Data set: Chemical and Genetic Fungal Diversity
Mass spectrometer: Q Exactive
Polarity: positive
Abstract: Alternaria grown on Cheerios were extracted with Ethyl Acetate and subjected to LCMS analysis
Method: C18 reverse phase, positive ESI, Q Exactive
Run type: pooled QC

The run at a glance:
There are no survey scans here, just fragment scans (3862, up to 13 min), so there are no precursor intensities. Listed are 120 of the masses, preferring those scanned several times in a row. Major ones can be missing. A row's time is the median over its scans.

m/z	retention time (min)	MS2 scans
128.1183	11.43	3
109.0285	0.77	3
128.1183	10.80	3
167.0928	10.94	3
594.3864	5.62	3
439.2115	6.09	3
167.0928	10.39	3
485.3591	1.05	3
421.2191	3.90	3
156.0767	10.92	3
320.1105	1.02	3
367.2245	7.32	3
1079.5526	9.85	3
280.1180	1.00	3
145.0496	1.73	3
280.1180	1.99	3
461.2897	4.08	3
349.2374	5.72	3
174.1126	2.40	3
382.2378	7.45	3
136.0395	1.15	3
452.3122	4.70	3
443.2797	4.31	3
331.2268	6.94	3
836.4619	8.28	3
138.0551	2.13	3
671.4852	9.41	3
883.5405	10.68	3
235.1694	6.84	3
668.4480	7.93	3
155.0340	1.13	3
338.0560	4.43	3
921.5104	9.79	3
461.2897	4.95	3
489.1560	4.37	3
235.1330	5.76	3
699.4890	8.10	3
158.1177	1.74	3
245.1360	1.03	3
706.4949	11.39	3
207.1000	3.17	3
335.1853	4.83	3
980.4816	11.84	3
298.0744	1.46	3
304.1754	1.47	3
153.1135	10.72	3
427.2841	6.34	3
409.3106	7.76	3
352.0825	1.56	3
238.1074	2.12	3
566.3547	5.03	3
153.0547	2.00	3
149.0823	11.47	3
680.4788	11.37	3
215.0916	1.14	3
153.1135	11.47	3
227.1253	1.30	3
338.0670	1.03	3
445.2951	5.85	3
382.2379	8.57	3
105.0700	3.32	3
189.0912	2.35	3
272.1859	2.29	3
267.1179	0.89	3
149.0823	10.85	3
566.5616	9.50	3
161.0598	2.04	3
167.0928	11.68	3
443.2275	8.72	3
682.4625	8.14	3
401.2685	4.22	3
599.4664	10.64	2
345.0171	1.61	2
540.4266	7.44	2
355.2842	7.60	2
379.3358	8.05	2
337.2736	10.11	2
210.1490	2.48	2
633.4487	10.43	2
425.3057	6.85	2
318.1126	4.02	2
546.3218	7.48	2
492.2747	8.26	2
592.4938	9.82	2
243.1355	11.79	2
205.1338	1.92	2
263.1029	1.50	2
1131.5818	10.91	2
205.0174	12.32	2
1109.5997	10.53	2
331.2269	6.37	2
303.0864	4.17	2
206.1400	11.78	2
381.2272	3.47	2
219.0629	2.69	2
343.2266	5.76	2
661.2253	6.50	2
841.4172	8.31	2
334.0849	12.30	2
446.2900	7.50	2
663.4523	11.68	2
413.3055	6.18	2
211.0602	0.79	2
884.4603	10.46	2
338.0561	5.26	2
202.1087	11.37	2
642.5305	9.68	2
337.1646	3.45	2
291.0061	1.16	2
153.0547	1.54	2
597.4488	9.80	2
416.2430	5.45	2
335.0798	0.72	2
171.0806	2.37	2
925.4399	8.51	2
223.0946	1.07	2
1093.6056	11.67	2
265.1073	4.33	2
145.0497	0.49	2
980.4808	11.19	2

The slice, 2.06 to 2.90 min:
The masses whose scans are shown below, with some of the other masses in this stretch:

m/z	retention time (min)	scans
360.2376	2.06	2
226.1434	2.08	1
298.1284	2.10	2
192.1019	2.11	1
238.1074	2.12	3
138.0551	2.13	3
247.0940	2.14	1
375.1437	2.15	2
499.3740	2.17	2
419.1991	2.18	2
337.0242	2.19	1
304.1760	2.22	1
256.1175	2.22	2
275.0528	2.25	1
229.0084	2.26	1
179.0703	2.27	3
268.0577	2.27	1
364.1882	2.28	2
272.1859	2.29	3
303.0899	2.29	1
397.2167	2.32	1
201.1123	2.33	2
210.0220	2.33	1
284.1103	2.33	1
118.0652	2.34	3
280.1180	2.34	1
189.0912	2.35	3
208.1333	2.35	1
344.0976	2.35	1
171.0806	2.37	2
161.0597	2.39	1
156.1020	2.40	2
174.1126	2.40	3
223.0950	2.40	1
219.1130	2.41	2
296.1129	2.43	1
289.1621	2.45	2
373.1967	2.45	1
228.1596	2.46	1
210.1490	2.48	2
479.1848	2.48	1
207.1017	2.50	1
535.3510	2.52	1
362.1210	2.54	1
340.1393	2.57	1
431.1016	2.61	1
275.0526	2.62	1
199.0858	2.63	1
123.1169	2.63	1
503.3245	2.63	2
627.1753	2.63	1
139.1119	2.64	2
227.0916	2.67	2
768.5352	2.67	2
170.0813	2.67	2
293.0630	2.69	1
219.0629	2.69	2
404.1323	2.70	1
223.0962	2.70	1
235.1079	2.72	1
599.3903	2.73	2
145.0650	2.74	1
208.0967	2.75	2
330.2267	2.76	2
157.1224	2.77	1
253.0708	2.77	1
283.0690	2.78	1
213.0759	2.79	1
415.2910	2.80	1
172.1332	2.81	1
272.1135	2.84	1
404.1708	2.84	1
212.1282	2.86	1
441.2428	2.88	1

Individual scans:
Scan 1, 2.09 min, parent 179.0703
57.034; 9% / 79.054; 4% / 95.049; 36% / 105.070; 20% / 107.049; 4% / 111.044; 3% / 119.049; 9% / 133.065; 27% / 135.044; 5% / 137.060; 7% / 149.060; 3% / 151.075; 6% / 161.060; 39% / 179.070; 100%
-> Composition C10H11O3+; not identified further. Confidence 1.00.
Fragment ions:
  179.070: C10H11O3+ (precursor)
  161.060: C10H9O2+ (loss of H2O)
  151.075: C9H11O2+ (loss of CO)
  149.060: C9H9O2+ (loss of CH2O)
  137.060: C8H9O2+ (loss of C2H2O)
  135.044: C8H7O2+ (loss of C2H4O)
  133.065: C9H9O+ (loss of CH2O2)
  119.049: C8H7O+ (loss of C2H4O2)
  111.044: C6H7O2+ (loss of C4H4O)
  107.049: C7H7O+ (loss of C3H4O2)
  105.070: C8H9+ (loss of C2H2O3)
  95.049: C6H7O+ (loss of C4H4O2)
  79.054: C6H7+
  57.034: C3H5O+

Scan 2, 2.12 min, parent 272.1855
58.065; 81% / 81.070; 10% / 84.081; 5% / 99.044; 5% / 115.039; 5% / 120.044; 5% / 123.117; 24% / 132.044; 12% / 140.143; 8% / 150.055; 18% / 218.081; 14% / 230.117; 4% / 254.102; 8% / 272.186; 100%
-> Ion C14H26NO4+, likely [M+H]+ of C14H25NO4; structure open. Confidence 0.95.
Fragment ions:
  272.186: C14H26NO4+ (precursor)
  140.143: C9H18N+
  132.044: C8H6NO+
  123.117: C9H15+
  120.044: C7H6NO+
  115.039: C5H7O3+
  99.044: C5H7O2+
  84.081: C5H10N+
  81.070: C6H9+
  58.065: C3H8N+
Structure candidates for C14H25NO4 [M+H]+, most likely first:
  CC1(C)CC(OC(=O)CCCC(=O)O)CC(C)(C)N1 0.19
  COC(=O)CCC(=O)OC1CC(C)(C)NC(C)(C)C1 0.19
  CC(CC(=O)OC1CC(C)(C)NC(C)(C)C1)C(=O)O 0.04
  not listed 0.58

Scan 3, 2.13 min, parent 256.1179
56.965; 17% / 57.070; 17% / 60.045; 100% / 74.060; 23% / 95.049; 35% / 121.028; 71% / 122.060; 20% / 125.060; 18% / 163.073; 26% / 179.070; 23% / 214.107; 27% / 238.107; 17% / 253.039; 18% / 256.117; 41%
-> Composition C12H18NO5+; not identified further. Confidence 0.96.
Fragment ions:
  256.117: C12H18NO5+ (precursor)
  238.107: C12H16NO4+ (loss of H2O)
  214.107: C10H16NO4+ (loss of C2H2O)
  179.070: C10H11O3+ (loss of C2H7NO2)
  125.060: C7H9O2+
  122.060: C7H8NO+
  121.028: C7H5O2+
  95.049: C6H7O+
  74.060: C3H8NO+
  60.045: C2H6NO+
  57.070: C4H9+

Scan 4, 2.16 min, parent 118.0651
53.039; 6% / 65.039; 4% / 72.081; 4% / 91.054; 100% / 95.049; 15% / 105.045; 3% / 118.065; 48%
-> Composition C8H8N+; not identified further. Confidence 1.00.
Fragment ions:
  118.065: C8H8N+ (precursor)
  91.054: C7H7+ (loss of HCN)
  65.039: C5H5+ (loss of C3H3N)
  53.039: C4H5+ (loss of C4H3N)

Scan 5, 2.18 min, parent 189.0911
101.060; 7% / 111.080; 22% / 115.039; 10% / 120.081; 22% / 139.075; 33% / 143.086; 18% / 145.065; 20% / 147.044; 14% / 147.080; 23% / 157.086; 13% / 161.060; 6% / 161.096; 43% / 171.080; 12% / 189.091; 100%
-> Level 4: C12H13O2+.
Fragment ions:
  189.091: C12H13O2+ (precursor)
  171.080: C12H11O+ (loss of H2O)
  161.096: C11H13O+ (loss of CO)
  161.060: C10H9O2+ (loss of C2H4)
  147.080: C10H11O+ (loss of C2H2O)
  147.044: C9H7O2+ (loss of C3H6)
  145.065: C10H9O+ (loss of C2H4O)
  143.086: C11H11+ (loss of CH2O2)
  139.075: C8H11O2+ (loss of C4H2)
  101.060: C5H9O2+ (loss of C7H4)

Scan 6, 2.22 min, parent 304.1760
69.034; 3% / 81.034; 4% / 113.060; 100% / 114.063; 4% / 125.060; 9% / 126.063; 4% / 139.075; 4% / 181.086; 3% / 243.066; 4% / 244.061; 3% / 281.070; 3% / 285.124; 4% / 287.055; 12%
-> [M+NH4]+ of C14H22O6; best candidate, uncertain: C=C(C)C(=O)OCCOCCOCCOC(=O)C(=C)C. Confidence 0.60.
Fragment ions:
  139.075: C8H11O2+
  125.060: C7H9O2+
  113.060: C6H9O2+
Structure candidates for C14H22O6 [M+NH4]+, most likely first:
  C=C(C)C(=O)OCCOCCOCCOC(=O)C(=C)C 0.60
  not listed 0.40

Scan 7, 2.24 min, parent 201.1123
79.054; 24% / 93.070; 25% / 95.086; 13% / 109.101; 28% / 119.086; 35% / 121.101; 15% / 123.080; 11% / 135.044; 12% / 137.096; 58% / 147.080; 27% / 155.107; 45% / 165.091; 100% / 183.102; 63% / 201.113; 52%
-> Composition C10H17O4+; not identified further. Confidence 1.00.
Fragment ions:
  201.113: C10H17O4+ (precursor)
  183.102: C10H15O3+ (loss of H2O)
  165.091: C10H13O2+ (loss of 2 H2O)
  155.107: C9H15O2+ (loss of CH2O2)
  147.080: C10H11O+ (loss of 3 H2O)
  137.096: C9H13O+ (loss of CH2O2 + H2O)
  135.044: C8H7O2+
  123.080: C8H11O+ (loss of C2H6O3)
  121.101: C9H13+ (loss of CH4O4)
  119.086: C9H11+
  109.101: C8H13+ (loss of C2H4O4)
  95.086: C7H11+
  93.070: C7H9+
  79.054: C6H7+

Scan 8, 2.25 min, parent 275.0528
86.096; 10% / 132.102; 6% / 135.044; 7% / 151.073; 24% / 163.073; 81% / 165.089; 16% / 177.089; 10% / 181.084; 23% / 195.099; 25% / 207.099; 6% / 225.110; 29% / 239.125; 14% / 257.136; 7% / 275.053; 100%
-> No confident match or formula.

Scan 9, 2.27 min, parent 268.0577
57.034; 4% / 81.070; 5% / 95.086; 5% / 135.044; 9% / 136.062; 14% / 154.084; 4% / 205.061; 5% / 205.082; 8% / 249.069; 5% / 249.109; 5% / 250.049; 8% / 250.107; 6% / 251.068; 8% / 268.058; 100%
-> Low-mass fragments fit 136.062 C5H6N5+, 81.070 C6H9+, 57.034 C3H5O+.

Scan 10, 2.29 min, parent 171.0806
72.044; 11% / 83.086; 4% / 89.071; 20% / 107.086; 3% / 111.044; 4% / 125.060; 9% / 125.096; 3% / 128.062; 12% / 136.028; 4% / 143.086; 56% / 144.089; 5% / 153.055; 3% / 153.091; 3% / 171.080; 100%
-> Ion C12H11O+, likely [M+H]+ of C12H10O; structure open. Confidence 0.85.
Fragment ions:
  171.080: C12H11O+ (precursor)
  143.086: C11H11+ (loss of CO)
  128.062: C10H8+•

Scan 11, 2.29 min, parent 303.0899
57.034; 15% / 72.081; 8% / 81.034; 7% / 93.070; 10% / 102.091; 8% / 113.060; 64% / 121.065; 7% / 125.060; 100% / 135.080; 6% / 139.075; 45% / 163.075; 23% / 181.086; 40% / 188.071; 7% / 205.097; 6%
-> Formula candidates: C13H19O6S+, score 0.21; C16H16ClN2O2+, score 0.15. Low-mass fragments fit 135.080 C9H11O+, 125.060 C7H9O2+, 121.065 C8H9O+, 113.060 C6H9O2+, 102.091 C5H12NO+, 93.070 C7H9+, 81.034 C5H5O+, 72.081 C4H10N+, 57.034 C3H5O+.

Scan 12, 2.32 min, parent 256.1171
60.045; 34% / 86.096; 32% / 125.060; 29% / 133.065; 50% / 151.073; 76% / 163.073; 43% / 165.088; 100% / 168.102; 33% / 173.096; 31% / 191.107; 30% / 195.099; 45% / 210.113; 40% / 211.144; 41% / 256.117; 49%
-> Tentative composition C12H18NO5+. A better scan would help confirm this.

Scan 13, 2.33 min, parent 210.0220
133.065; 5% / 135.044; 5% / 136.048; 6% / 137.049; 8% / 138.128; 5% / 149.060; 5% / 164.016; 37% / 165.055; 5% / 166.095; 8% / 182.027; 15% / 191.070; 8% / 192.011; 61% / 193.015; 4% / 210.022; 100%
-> Tentative composition C9H8NO3S+. Confidence 0.56.
Fragment ions:
  210.022: C9H8NO3S+ (precursor)
  192.011: C9H6NO2S+ (loss of H2O)
  182.027: C8H8NO2S+ (loss of CO)
  164.016: C8H6NOS+ (loss of CH2O2)
  135.044: C8H7O2+ (loss of CHNOS)

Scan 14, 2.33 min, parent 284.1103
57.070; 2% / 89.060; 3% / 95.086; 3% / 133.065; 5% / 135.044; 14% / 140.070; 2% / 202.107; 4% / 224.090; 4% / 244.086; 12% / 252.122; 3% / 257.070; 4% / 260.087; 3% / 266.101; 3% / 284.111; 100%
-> Ion C11H19NNaO6+, likely [M+Na]+ of C11H19NO6; structure open. Another ion of the same compound would help confirm this. Confidence 0.79.
Fragment ions:
  284.111: C11H19NNaO6+ (precursor)
  224.090: C9H15NNaO4+ (loss of C2H4O2)
  202.107: C9H16NO4+ (loss of C2H3NaO2)
  140.070: C7H10NO2+
  135.044: C8H7O2+
  133.065: C9H9O+
  95.086: C7H11+
  89.060: C4H9O2+
  57.070: C4H9+

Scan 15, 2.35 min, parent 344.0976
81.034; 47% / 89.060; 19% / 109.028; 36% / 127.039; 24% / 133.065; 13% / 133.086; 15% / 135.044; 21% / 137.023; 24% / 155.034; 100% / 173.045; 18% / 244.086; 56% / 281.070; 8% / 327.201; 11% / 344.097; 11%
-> Ion C14H18NO9+, likely [M+NH4]+ of C14H14O9; structure open. Confidence 0.78.
Fragment ions:
  344.097: C14H18NO9+ (precursor)
  173.045: C7H9O5+
  155.034: C7H7O4+
  137.023: C7H5O3+
  135.044: C8H7O2+
  133.086: C6H13O3+
  133.065: C9H9O+
  127.039: C6H7O3+
  109.028: C6H5O2+
  89.060: C4H9O2+
  81.034: C5H5O+

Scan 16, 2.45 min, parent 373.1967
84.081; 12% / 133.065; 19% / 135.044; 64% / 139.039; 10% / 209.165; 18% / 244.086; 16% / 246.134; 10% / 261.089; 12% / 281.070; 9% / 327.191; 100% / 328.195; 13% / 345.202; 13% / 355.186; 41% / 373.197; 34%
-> Ion C17H29N2O7+, likely [M+H]+ of C17H28N2O7; structure open. A better scan would help confirm this. Confidence 0.86.
Fragment ions:
  373.197: C17H29N2O7+ (precursor)
  355.186: C17H27N2O6+ (loss of H2O)
  345.202: C16H29N2O6+ (loss of CO)
  327.191: C16H27N2O5+ (loss of CH2O2)
  246.134: C11H20NO5+
  209.165: C12H21N2O+
  139.039: C7H7O3+
  135.044: C8H7O2+
  133.065: C9H9O+
  84.081: C5H10N+

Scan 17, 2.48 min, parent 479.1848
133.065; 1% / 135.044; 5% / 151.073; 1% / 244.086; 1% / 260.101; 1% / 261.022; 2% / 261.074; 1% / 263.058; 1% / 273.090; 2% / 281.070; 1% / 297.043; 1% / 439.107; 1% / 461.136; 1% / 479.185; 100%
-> Formula candidates: C23H31N2O7S+, score 0.18.

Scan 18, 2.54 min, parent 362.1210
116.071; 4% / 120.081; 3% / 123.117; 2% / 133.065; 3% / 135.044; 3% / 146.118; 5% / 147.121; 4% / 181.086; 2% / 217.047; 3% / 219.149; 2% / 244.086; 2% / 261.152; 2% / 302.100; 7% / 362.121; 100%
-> Ion C16H21NNaO7+, likely [M+Na]+ of C16H21NO7; structure open. Another ion of the same compound would help confirm this. Confidence 0.90.
Fragment ions:
  362.121: C16H21NNaO7+ (precursor)
  302.100: C14H17NNaO5+ (loss of C2H4O2)
  217.047: C10H10NaO4+
  181.086: C10H13O3+
  146.118: C7H16NO2+
  135.044: C8H7O2+
  133.065: C9H9O+
  123.117: C9H15+
  120.081: C8H10N+
  116.071: C5H10NO2+

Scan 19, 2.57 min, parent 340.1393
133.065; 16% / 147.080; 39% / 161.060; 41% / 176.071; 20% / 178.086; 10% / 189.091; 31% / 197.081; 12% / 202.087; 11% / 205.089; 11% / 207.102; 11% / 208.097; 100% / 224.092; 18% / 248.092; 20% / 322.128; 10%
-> Comes out with scan 18, and together they fit one molecule, C16H21NO7, as [M+Na]+ there and [M+H]+ here. That would make the ion C16H22NO7+.
Fragment ions:
  322.128: C16H20NO6+ (loss of H2O)
  248.092: C13H14NO4+ (loss of C3H8O3)
  224.092: C11H14NO4+
  208.097: C11H14NO3+
  207.102: C12H15O3+
  205.089: C15H11N+•
  202.087: C12H12NO2+
  197.081: C10H13O4+
  189.091: C12H13O2+
  178.086: C10H12NO2+
  176.071: C10H10NO2+
  161.060: C10H9O2+
  147.080: C10H11O+
  133.065: C9H9O+

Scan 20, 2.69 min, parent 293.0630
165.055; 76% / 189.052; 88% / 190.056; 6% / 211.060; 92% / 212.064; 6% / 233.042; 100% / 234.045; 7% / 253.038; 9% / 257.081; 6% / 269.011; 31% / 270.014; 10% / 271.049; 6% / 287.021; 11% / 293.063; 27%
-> Ion C12H14NaO7+, likely [M+Na]+ of C12H14O7; structure open. Confidence 0.97.
Fragment ions:
  293.063: C12H14NaO7+ (precursor)
  233.042: C10H10NaO5+ (loss of C2H4O2)
  211.060: C10H11O5+ (loss of C2H3NaO2)
  189.052: C9H10NaO3+
  165.055: C9H9O3+

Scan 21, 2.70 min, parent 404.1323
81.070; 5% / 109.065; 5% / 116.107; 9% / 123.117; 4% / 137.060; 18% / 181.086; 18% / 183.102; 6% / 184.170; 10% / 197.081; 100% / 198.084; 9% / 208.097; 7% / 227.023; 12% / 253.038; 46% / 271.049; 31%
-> Low-mass fragments fit 116.107 C6H14NO+, 109.065 C7H9O+, 81.070 C6H9+.

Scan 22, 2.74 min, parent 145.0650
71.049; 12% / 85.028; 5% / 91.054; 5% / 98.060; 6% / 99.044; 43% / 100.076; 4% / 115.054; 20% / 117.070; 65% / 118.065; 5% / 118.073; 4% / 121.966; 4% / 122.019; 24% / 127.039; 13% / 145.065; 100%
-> Composition C10H9O+; not identified further.

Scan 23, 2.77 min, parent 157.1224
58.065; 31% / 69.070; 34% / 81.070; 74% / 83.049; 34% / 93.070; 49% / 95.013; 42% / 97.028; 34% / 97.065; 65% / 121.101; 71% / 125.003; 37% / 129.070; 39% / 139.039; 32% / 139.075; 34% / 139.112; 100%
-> Losses from the precursor: H2O to 139.112, 2 H2O to 121.101. Low-mass fragments fit 139.112 C9H15O+, 97.065 C6H9O+, 83.049 C5H7O+, 81.070 C6H9+, 69.070 C5H9+.

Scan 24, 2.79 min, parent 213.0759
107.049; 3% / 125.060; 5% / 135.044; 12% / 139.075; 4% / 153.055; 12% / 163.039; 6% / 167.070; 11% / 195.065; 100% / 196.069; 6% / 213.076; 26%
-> Level 3: related to the [M+H]+ ion of 1-acetyl-2,4-dimethoxybenzene, COc1ccc(C(C)=O)c(OC)c1, with +O2 (+31.9898 Da). (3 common, 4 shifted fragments) Likely C10H12O5, observed as [M+H]+. Probably two more oxygens; the site is not known. Treat the relationship as a lead only.
Fragment ions:
  213.076: C10H13O5+ (precursor)
  195.065: C10H11O4+ (loss of H2O)
  167.070: C9H11O3+ (loss of CH2O2)
  163.039: C9H7O3+
  153.055: C8H9O3+ (loss of C2H4O2)
  139.075: C8H11O2+ (loss of C2H2O3)
  135.044: C8H7O2+ (loss of C2H6O3)
  107.049: C7H7O+

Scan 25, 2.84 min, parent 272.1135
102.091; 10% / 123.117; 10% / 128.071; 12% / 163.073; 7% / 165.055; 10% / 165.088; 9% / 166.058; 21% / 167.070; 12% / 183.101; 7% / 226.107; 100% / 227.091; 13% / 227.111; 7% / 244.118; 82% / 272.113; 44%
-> Ion C12H18NO6+, likely [M+H]+ of C12H17NO6; structure open. A better scan would help confirm this. Confidence 0.74.
Fragment ions:
  272.113: C12H18NO6+ (precursor)
  244.118: C11H18NO5+ (loss of CO)
  227.091: C11H15O5+ (loss of CH3NO)
  226.107: C11H16NO4+ (loss of CH2O2)
  183.101: C10H15O3+ (loss of C2H3NO3)
  167.070: C9H11O3+
  165.055: C9H9O3+
  128.071: C6H10NO2+
  123.117: C9H15+
  102.091: C5H12NO+

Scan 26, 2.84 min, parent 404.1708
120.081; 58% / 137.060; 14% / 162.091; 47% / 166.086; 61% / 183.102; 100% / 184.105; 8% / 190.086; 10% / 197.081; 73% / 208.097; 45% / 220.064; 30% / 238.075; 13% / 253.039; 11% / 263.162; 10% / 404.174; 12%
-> Formula candidates: C19H28ClN3NaO3+, score 0.08. Low-mass fragments fit 137.060 C8H9O2+, 120.081 C8H10N+.

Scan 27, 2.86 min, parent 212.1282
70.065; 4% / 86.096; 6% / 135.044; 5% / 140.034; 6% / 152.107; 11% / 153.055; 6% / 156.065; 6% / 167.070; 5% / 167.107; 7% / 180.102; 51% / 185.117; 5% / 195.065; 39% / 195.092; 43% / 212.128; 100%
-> Ion C11H18NO3+, likely [M+H]+ of C11H17NO3; structure open. Confidence 0.84.
Fragment ions:
  212.128: C11H18NO3+ (precursor)
  185.117: C10H17O3+ (loss of HCN)
  180.102: C10H14NO2+ (loss of CH4O)
  167.107: C10H15O2+ (loss of CH3NO)
  167.070: C9H11O3+ (loss of C2H7N)
  156.065: C7H10NO3+ (loss of C4H8)
  153.055: C8H9O3+ (loss of C3H9N)
  152.107: C9H14NO+ (loss of C2H4O2)
  140.034: C6H6NO3+ (loss of C5H12)
  135.044: C8H7O2+
  86.096: C5H12N+
  70.065: C4H8N+

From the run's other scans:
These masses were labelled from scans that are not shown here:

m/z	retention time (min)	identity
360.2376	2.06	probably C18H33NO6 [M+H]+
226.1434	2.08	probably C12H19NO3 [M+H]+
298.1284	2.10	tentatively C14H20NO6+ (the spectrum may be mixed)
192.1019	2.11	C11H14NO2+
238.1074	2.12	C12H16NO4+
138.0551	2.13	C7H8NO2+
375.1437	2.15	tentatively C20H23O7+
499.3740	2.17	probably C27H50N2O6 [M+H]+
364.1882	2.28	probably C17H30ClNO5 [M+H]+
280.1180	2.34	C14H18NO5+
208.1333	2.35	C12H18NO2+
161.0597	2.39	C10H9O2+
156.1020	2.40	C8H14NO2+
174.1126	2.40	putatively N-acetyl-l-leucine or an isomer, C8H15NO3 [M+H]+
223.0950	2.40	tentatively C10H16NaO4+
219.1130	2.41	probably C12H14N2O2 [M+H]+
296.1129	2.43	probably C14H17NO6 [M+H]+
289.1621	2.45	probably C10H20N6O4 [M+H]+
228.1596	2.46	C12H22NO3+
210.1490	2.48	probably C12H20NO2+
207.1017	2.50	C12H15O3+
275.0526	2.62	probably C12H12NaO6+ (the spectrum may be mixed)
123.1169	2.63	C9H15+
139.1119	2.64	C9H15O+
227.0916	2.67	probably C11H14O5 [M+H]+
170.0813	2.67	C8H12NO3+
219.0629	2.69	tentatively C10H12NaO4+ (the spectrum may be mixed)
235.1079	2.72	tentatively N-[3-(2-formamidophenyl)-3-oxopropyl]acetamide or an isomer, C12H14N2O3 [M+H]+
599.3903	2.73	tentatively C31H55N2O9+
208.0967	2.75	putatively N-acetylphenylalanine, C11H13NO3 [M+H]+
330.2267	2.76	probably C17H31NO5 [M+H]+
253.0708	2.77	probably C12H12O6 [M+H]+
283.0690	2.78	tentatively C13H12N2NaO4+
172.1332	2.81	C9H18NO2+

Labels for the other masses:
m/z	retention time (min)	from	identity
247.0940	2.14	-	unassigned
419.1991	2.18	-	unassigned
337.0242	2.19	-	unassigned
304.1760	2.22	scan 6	tentatively C=C(C)C(=O)OCCOCCOCCOC(=O)C(=C)C, C14H22O6 [M+NH4]+, usually a lab contaminant
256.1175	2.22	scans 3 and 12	C12H18NO5+
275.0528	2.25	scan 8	unassigned
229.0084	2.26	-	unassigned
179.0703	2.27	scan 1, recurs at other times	C10H11O3+ (perhaps background, or a peak's tail)
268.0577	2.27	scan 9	unassigned
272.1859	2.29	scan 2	probably C14H25NO4 [M+H]+
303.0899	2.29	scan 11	unassigned
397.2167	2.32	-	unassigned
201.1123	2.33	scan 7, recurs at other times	C10H17O4+ (perhaps background, or a peak's tail)
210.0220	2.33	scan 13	tentatively C9H8NO3S+
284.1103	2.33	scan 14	probably C11H19NO6 [M+Na]+
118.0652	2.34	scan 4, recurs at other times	C8H8N+ (perhaps background, or a peak's tail)
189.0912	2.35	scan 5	C12H13O2+
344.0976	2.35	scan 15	probably C14H14O9 [M+NH4]+
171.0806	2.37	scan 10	probably C12H10O [M+H]+
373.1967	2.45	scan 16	probably C17H28N2O7 [M+H]+
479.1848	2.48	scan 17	unassigned
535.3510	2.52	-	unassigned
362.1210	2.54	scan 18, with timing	probably [M+Na]+ of the molecule that gives 340.1393 (C16H21NO7)
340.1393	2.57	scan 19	probably C16H21NO7 [M+H]+
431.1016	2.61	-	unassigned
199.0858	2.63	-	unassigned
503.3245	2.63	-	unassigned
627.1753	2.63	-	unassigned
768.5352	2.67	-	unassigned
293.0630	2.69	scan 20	probably C12H14O7 [M+Na]+
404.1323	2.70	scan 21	unassigned
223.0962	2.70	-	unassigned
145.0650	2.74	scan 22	probably C10H9O+
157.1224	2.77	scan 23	unassigned
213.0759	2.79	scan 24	probably C10H12O5 [M+H]+
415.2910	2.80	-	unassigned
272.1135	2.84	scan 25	probably C12H17NO6 [M+H]+
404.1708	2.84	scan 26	unassigned
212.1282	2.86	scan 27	probably C11H17NO3 [M+H]+
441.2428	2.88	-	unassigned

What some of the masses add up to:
- At 2.57 min, 2 masses probably come from one molecule, C16H21NO7: 340.1393 [M+H]+ and 362.1210 [M+Na]+.